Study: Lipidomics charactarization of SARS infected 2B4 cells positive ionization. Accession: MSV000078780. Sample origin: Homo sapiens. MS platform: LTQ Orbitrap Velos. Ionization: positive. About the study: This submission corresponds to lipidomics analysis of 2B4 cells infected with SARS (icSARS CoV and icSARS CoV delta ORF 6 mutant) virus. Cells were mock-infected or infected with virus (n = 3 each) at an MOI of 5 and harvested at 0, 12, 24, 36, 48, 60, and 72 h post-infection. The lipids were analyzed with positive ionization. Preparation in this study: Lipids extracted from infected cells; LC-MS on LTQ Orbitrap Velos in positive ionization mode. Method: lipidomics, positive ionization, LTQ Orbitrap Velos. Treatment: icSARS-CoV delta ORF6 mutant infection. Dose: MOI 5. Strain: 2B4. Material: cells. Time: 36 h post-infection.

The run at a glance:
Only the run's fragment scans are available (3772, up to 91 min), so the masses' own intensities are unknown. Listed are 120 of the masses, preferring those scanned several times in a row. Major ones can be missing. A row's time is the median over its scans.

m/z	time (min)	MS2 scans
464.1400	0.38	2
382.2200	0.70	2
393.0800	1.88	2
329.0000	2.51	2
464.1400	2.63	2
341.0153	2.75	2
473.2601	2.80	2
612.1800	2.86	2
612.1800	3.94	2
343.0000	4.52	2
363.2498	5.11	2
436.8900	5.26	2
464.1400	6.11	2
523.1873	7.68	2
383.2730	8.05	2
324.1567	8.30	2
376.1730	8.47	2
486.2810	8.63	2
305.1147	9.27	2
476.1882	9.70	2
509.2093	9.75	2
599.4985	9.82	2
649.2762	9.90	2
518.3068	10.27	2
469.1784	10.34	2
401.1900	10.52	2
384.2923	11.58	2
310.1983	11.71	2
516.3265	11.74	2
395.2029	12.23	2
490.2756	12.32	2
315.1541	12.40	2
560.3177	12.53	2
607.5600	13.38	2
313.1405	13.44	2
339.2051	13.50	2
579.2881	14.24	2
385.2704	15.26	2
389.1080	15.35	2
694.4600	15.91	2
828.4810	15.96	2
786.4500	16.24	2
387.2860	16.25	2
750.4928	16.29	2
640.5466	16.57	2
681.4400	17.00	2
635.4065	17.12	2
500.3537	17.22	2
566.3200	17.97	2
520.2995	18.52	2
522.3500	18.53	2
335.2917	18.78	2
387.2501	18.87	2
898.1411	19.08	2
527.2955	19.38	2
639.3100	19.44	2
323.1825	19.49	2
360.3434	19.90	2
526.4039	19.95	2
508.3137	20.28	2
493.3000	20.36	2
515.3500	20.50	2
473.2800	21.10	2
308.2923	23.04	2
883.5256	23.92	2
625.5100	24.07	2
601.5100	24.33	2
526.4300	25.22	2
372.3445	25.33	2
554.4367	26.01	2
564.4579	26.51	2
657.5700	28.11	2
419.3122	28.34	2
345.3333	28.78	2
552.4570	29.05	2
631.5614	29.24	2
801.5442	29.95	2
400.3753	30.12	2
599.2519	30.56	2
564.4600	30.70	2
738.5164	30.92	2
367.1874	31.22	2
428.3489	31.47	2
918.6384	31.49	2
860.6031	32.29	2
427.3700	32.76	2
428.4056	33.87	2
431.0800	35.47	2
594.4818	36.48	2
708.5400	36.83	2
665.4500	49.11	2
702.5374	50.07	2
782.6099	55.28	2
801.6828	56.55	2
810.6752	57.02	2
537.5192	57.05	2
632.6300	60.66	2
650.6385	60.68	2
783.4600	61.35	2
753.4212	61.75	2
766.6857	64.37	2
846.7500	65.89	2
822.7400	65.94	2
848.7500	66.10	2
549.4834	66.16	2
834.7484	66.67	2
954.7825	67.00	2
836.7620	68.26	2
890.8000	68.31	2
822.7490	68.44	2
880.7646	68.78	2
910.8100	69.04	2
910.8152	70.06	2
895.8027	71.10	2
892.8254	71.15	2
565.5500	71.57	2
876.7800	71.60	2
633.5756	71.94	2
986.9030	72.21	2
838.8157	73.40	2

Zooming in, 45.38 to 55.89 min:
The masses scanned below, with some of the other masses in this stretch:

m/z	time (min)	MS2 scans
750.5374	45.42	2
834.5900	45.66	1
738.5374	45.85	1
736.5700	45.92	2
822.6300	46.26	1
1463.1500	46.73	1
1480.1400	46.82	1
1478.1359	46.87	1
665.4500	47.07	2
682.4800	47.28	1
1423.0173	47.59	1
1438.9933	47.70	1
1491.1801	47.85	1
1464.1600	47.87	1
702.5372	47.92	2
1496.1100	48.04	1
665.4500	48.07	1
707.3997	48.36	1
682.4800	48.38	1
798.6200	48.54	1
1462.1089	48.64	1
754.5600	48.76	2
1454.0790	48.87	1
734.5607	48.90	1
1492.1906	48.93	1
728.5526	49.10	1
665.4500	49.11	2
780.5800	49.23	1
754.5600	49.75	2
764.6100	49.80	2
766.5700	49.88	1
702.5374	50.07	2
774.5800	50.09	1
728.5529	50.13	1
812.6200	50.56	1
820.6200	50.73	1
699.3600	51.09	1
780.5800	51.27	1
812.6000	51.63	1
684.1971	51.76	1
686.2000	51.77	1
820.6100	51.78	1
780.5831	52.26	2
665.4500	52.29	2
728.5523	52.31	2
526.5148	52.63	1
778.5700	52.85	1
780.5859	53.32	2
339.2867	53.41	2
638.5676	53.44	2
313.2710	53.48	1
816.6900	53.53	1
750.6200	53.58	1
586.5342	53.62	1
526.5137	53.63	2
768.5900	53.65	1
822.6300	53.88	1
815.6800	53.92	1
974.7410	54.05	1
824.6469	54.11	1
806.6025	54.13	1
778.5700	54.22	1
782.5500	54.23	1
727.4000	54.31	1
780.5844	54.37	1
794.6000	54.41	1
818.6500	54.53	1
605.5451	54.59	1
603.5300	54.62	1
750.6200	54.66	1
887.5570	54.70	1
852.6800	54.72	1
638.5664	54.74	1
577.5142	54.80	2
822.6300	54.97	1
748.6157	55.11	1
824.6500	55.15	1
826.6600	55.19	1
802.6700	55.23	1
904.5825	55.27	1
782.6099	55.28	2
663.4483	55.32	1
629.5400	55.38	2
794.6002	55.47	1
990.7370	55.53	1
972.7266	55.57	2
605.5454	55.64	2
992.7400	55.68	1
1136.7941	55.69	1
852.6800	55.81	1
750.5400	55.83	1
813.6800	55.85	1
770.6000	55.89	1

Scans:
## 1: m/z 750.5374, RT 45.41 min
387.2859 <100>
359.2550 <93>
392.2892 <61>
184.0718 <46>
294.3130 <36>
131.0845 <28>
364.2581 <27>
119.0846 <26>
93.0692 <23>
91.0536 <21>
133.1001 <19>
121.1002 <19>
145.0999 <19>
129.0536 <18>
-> Composition C43H77NO7P+; not identified further. (p = 1.00). Likely class: Glycerophospholipids.
Annotated peaks: 392.2892 = C20H43NO4P+; 387.2859 = C25H39O3+; 364.2581 = C18H39NO4P+; 359.2550 = C23H35O3+; 294.3130 = C20H40N+; 184.0718 = C5H15NO4P+; 145.0999 = C11H13+; 133.1001 = C10H13+; 131.0845 = C10H11+; 129.0536 = C6H9O3+; 121.1002 = C9H13+; 119.0846 = C9H11+; 93.0692 = C7H9+; 91.0536 = C7H7+

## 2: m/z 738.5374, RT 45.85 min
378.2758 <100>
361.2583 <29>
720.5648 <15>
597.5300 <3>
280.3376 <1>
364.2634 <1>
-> Composition C42H77NO7P+; not identified further. (p = 0.90). Likely class: Glycerophospholipids.
Annotated peaks: 378.2758 = C26H36NO+; 361.2583 = C22H35NO3+•

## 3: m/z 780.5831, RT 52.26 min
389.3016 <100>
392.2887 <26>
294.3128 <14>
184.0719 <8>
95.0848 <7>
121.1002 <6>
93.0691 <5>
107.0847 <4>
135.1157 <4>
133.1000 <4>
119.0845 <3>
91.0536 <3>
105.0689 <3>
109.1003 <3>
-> Composition C45H83NO7P+; not identified further. (p = 1.00). Likely class: Glycerophospholipids.
Annotated peaks: 392.2887 = C20H43NO4P+; 389.3016 = C25H41O3+; 294.3128 = C20H40N+; 184.0719 = C5H15NO4P+; 121.1002 = C9H13+; 107.0847 = C8H11+; 95.0848 = C7H11+; 93.0691 = C7H9+

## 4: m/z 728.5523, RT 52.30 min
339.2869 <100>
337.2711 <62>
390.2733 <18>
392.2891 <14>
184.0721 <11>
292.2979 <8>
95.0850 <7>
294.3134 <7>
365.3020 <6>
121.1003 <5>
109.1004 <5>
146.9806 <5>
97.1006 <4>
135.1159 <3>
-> Ion C41H79NO7P+, likely [M+H]+ of C41H78NO7P; structure open. (p = 0.99).
Annotated peaks: 392.2891 = C20H43NO4P+; 390.2733 = C20H41NO4P+; 365.3020 = C23H41O3+; 339.2869 = C21H39O3+; 337.2711 = C21H37O3+; 294.3134 = C20H40N+; 292.2979 = C20H38N+; 184.0721 = C5H15NO4P+; 121.1003 = C9H13+; 109.1004 = C8H13+; 97.1006 = C7H13+; 95.0850 = C7H11+

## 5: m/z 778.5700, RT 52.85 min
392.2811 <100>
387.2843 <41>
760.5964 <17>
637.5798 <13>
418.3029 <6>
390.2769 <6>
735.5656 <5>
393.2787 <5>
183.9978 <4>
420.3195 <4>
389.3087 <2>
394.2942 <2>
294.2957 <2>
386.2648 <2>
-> Composition C45H81NO7P+; not identified further. (p = 0.99). Likely class: Glycerophospholipids.
Annotated peaks: 735.5656 = C44H80O6P+; 390.2769 = C27H36NO+

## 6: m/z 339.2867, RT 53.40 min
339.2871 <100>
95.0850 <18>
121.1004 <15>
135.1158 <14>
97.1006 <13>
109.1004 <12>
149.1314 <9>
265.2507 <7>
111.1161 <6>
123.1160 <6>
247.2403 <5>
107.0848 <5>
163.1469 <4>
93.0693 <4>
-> Composition C21H39O3+; not identified further. May be an in-source fragment. (p = 1.00).
Annotated peaks: 339.2871 = C21H39O3+ precursor; 265.2507 = C18H33O+; 247.2403 = C18H31+; 163.1469 = C12H19+; 149.1314 = C11H17+; 135.1158 = C10H15+; 123.1160 = C9H15+; 121.1004 = C9H13+; 111.1161 = C8H15+; 109.1004 = C8H13+; 107.0848 = C8H11+; 97.1006 = C7H13+; 95.0850 = C7H11+; 93.0693 = C7H9+

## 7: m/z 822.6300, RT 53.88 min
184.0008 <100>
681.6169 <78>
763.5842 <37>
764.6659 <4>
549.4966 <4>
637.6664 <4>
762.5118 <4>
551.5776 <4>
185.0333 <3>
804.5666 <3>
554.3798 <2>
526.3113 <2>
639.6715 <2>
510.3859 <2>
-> Tentative composition C48H89NO7P+.
Annotated peaks: 763.5842 = C45H82NO6P+•; 549.4966 = C32H70O4P+

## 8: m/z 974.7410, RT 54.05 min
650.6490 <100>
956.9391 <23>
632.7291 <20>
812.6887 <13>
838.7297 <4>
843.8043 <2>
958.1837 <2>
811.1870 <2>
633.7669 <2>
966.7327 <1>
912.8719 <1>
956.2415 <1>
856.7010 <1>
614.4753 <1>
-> Tentative composition C54H104NO13+. This scan alone may not settle the call.

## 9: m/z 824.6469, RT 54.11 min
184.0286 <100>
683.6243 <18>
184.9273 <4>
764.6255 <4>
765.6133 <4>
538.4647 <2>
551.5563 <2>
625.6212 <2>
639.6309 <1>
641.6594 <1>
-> Tentative composition C48H91NO7P+. (p = 0.86) Likely class: Glycerophospholipids. This scan alone may not settle the call.

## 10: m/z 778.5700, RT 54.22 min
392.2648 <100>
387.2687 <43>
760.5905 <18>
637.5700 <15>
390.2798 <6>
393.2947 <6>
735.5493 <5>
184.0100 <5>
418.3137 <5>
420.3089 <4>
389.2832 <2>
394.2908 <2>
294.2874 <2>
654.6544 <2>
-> Tentative composition C45H81NO7P+. This scan alone may not settle the call. (p = 0.83)

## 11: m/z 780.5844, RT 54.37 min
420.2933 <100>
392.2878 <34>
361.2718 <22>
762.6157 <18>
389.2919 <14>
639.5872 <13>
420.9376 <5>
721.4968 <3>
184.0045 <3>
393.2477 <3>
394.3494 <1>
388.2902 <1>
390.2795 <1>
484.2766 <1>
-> Composition C45H83NO7P+; not identified further.

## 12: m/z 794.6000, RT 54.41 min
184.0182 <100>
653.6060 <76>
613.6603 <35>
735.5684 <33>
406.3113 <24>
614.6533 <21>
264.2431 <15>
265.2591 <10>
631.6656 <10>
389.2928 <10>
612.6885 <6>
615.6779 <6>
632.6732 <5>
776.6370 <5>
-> Tentative composition C46H85NO7P+.

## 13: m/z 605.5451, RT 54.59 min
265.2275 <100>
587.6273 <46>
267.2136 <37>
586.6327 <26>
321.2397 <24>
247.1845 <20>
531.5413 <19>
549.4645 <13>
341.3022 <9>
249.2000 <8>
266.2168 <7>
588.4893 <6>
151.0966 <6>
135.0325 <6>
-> Tentative composition C39H73O4+.

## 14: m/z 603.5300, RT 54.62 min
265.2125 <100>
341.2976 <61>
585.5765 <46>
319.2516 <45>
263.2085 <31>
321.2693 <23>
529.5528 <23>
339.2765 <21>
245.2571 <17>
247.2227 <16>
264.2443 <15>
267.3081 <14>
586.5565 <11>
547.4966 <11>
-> Composition C39H71O4+; not identified further. This scan alone may not settle the call.

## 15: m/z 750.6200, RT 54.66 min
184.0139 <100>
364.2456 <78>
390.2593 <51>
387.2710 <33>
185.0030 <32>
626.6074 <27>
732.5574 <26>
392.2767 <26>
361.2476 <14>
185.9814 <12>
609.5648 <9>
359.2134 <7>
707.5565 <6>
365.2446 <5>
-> Tentative composition C45H84NO7+. This scan alone may not settle the call. (p = 0.67).
Annotated peaks: 392.2767 = C23H38NO4+; 387.2710 = C21H39O6+; 365.2446 = C25H33O2+; 364.2456 = C21H34NO4+

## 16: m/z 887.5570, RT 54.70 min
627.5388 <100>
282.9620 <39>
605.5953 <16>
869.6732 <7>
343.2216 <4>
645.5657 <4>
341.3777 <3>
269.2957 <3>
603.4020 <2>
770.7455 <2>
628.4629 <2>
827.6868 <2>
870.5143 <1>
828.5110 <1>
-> Tentative composition C47H84O13P+. This scan alone may not settle the call.

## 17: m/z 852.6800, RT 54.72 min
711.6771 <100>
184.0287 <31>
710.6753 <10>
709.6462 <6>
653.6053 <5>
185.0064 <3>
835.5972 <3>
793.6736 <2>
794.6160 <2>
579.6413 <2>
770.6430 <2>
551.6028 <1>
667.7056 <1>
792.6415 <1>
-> Ion C50H95NO7P+, likely [M+H]+ of C50H94NO7P; structure open. This scan alone may not settle the call. (p = 0.76).
Annotated peaks: 710.6753 = C48H88NO2+; 709.6462 = C48H85O3+

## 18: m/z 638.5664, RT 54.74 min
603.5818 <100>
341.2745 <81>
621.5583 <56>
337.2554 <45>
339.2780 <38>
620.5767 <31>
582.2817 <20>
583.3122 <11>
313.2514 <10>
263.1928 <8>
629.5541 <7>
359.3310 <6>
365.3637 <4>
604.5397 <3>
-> Tentative composition C39H76NO5+. This scan alone may not settle the call. Some main peaks are unassigned, so the spectrum may be mixed.

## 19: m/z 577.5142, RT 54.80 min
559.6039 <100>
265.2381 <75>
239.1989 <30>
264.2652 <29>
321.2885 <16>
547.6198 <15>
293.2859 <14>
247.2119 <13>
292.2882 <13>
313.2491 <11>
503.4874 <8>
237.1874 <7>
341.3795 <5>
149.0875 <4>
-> Composition C37H69O4+; not identified further. This scan alone may not settle the call. Some main peaks are unassigned, so the spectrum may be mixed.

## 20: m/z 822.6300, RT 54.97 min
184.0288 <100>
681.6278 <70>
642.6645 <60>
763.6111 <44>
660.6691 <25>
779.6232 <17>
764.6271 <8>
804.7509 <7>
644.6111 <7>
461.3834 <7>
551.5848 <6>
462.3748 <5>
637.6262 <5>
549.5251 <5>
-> Tentative composition C48H89NO7P+.
Annotated peaks: 779.6232 = C47H88O6P+; 764.6271 = C46H87NO5P+

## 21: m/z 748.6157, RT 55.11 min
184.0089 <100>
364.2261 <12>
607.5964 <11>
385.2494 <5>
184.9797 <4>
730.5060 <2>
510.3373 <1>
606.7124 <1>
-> Tentative composition C42H87NO7P+. This scan alone may not settle the call.

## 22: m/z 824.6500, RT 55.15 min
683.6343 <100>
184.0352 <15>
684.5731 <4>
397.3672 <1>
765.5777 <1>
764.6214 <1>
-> Tentative composition C46H91NNaO9+. Another ion of the same compound would help confirm this.

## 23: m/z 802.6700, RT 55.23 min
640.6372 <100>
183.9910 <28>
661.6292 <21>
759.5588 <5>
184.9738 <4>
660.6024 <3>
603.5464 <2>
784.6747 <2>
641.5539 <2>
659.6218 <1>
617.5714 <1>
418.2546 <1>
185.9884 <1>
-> Tentative composition C46H92NO9+. This scan alone may not settle the call.

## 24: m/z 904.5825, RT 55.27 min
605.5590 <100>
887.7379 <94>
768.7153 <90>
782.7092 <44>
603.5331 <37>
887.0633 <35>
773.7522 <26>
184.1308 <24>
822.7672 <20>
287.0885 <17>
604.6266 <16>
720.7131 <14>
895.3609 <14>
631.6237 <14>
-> Tentative composition C47H87NO13P+. This scan alone may not settle the call. Some main peaks are unassigned, so the spectrum may be mixed.

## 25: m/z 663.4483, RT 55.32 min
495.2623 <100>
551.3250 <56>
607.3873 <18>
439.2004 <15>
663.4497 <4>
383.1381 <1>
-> [M+H]+ of Tris(2,4-di-tert-butylphenyl)phosphate (C42H63O4P); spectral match. CC(C)(C)c1ccc(OP(=O)(Oc2ccc(C(C)(C)C)cc2C(C)(C)C)Oc2ccc(C(C)(C)C)cc2C(C)(C)C)c(C(C)(C)C)c1.
Annotated peaks: 663.4497 = C42H64O4P+ precursor; 607.3873 = C38H56O4P+; 551.3250 = C34H48O4P+; 495.2623 = C30H40O4P+; 439.2004 = C26H32O4P+; 383.1381 = C22H24O4P+

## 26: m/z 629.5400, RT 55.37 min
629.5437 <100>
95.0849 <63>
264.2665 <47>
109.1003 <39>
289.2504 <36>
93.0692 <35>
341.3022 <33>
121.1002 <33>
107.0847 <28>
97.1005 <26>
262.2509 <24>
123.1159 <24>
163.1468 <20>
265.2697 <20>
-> Tentative formulas, best first: C36H73N2O6+, score 0.38. By mass alone: 163.1468 C12H19+, 123.1159 C9H15+, 121.1002 C9H13+, 109.1003 C8H13+, 107.0847 C8H11+, 97.1005 C7H13+, 95.0849 C7H11+, 93.0692 C7H9+.

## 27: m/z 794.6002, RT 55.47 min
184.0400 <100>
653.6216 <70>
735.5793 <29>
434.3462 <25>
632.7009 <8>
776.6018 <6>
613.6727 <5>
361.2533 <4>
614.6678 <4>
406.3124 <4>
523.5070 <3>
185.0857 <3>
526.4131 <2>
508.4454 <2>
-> Tentative composition C46H85NO7P+. This scan alone may not settle the call.

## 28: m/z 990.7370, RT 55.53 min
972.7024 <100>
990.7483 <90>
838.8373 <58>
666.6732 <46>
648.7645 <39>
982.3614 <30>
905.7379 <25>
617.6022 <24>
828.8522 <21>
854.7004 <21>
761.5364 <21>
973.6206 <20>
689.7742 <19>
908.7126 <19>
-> Tentative composition C54H104NO14+. Another ion of the same compound would help confirm this.

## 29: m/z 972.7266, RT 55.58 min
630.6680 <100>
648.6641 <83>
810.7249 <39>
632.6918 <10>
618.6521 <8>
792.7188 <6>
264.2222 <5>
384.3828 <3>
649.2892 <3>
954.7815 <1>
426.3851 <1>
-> Composition C54H102NO13+; not identified further. This scan alone may not settle the call.

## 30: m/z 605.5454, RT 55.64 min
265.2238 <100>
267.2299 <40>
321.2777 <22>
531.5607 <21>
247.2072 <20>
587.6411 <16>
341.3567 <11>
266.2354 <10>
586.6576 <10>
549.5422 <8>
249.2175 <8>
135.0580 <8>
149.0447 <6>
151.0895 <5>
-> Tentative composition C39H73O4+.

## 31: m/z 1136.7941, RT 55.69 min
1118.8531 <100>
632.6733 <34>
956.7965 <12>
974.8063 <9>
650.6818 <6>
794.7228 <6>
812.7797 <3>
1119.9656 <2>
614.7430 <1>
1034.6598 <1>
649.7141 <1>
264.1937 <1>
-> Tentative composition C60H114NO18+. This scan alone may not settle the call. Some main peaks are unassigned, so the spectrum may be mixed.

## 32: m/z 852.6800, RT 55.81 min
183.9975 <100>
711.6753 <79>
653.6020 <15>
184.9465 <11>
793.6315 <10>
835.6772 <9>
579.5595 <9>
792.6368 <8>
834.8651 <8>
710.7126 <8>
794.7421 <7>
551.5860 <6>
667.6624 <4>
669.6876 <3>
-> Tentative composition C50H95NO7P+. This scan alone may not settle the call.

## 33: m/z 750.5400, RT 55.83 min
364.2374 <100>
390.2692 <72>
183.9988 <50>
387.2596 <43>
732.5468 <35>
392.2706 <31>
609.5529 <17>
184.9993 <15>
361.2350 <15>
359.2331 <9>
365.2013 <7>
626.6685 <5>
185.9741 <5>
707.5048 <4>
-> Tentative composition C43H77NO7P+. This scan alone may not settle the call.

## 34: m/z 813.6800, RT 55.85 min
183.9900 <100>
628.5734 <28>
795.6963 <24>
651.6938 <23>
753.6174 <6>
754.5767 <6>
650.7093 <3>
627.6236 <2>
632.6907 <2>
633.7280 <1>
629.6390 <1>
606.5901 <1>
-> A weak lead: SM 42:2;O2, C47H93N2O6P, [M+H]+. This scan alone may not settle the call. (p = 0.57).
Annotated peaks: 628.5734 = C38H79NO3P+; 183.9900 = C7H5O4P+•

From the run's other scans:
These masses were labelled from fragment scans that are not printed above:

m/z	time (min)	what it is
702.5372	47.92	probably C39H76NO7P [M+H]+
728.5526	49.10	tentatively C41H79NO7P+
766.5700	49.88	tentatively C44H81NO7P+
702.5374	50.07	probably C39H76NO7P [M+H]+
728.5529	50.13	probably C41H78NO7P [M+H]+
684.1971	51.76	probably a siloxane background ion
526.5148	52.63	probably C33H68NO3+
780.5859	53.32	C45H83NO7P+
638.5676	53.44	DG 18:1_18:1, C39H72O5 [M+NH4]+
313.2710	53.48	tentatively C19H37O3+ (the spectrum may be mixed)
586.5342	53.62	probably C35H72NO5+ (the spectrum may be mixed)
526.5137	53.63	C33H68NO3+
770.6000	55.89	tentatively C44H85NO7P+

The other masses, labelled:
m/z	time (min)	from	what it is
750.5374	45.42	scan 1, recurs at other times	C43H77NO7P+ (perhaps background, or a peak's tail)
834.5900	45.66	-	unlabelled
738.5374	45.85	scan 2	C42H77NO7P+
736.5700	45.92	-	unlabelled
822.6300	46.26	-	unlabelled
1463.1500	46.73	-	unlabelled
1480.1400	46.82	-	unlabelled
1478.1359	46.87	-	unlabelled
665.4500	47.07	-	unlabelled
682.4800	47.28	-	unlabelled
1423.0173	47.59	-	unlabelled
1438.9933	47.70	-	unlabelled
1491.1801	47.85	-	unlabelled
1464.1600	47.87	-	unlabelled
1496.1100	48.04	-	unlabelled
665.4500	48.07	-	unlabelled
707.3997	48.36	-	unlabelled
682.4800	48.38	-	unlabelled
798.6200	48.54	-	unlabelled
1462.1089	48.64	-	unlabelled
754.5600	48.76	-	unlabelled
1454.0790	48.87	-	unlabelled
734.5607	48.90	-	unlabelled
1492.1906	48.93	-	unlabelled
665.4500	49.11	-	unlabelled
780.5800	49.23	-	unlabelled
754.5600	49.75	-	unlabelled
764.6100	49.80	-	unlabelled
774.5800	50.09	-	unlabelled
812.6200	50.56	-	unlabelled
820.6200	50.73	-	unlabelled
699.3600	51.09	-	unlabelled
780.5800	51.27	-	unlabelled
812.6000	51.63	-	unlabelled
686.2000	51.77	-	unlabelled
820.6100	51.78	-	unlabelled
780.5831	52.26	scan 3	C45H83NO7P+
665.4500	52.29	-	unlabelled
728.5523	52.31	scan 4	probably C41H78NO7P [M+H]+
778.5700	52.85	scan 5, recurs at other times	C45H81NO7P+ (perhaps background, or a peak's tail)
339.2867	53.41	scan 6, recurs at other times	C21H39O3+ (perhaps background, or a peak's tail)
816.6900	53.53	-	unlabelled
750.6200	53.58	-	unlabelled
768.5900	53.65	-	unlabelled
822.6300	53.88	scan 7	tentatively C48H89NO7P+
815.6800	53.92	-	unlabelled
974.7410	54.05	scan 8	tentatively C54H104NO13+
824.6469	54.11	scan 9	tentatively C48H91NO7P+
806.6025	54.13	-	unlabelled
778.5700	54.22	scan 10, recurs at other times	tentatively C45H81NO7P+ (perhaps background, or a peak's tail)
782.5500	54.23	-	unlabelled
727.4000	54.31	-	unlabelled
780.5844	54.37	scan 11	probably C45H83NO7P+
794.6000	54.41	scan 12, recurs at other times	tentatively C46H85NO7P+ (perhaps background, or a peak's tail)
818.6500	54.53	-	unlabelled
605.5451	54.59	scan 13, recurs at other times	tentatively C39H73O4+ (perhaps background, or a peak's tail)
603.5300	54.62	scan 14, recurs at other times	probably C39H71O4+ (perhaps background, or a peak's tail)
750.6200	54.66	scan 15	tentatively C45H84NO7+
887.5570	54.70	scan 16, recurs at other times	tentatively C47H84O13P+ (perhaps background, or a peak's tail)
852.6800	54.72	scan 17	probably C50H94NO7P [M+H]+
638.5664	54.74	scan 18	tentatively C39H76NO5+ (the spectrum may be mixed)
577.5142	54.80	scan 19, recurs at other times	probably C37H69O4+ (the spectrum may be mixed) (perhaps background, or a peak's tail)
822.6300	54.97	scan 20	tentatively C48H89NO7P+
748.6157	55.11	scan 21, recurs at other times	tentatively C42H87NO7P+ (perhaps background, or a peak's tail)
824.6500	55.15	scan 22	tentatively C46H91NNaO9+
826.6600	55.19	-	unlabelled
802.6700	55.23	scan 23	tentatively C46H92NO9+
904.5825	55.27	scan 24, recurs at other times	tentatively C47H87NO13P+ (the spectrum may be mixed) (perhaps background, or a peak's tail)
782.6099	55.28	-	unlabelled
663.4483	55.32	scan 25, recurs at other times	putatively Tris(2,4-di-tert-butylphenyl)phosphate, C42H63O4P [M+H]+, usually a lab contaminant (perhaps background, or a peak's tail)
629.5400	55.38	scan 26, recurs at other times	unlabelled (perhaps background, or a peak's tail)
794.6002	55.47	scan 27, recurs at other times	tentatively C46H85NO7P+ (perhaps background, or a peak's tail)
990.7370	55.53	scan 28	tentatively C54H104NO14+
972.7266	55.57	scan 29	probably C54H102NO13+
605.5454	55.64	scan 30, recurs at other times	tentatively C39H73O4+ (perhaps background, or a peak's tail)
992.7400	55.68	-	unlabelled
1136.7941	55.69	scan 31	tentatively C60H114NO18+ (the spectrum may be mixed)
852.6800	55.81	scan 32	tentatively C50H95NO7P+
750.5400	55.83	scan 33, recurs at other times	tentatively C43H77NO7P+ (perhaps background, or a peak's tail)
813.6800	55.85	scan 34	tentatively SM 42:2;O2, C47H93N2O6P [M+H]+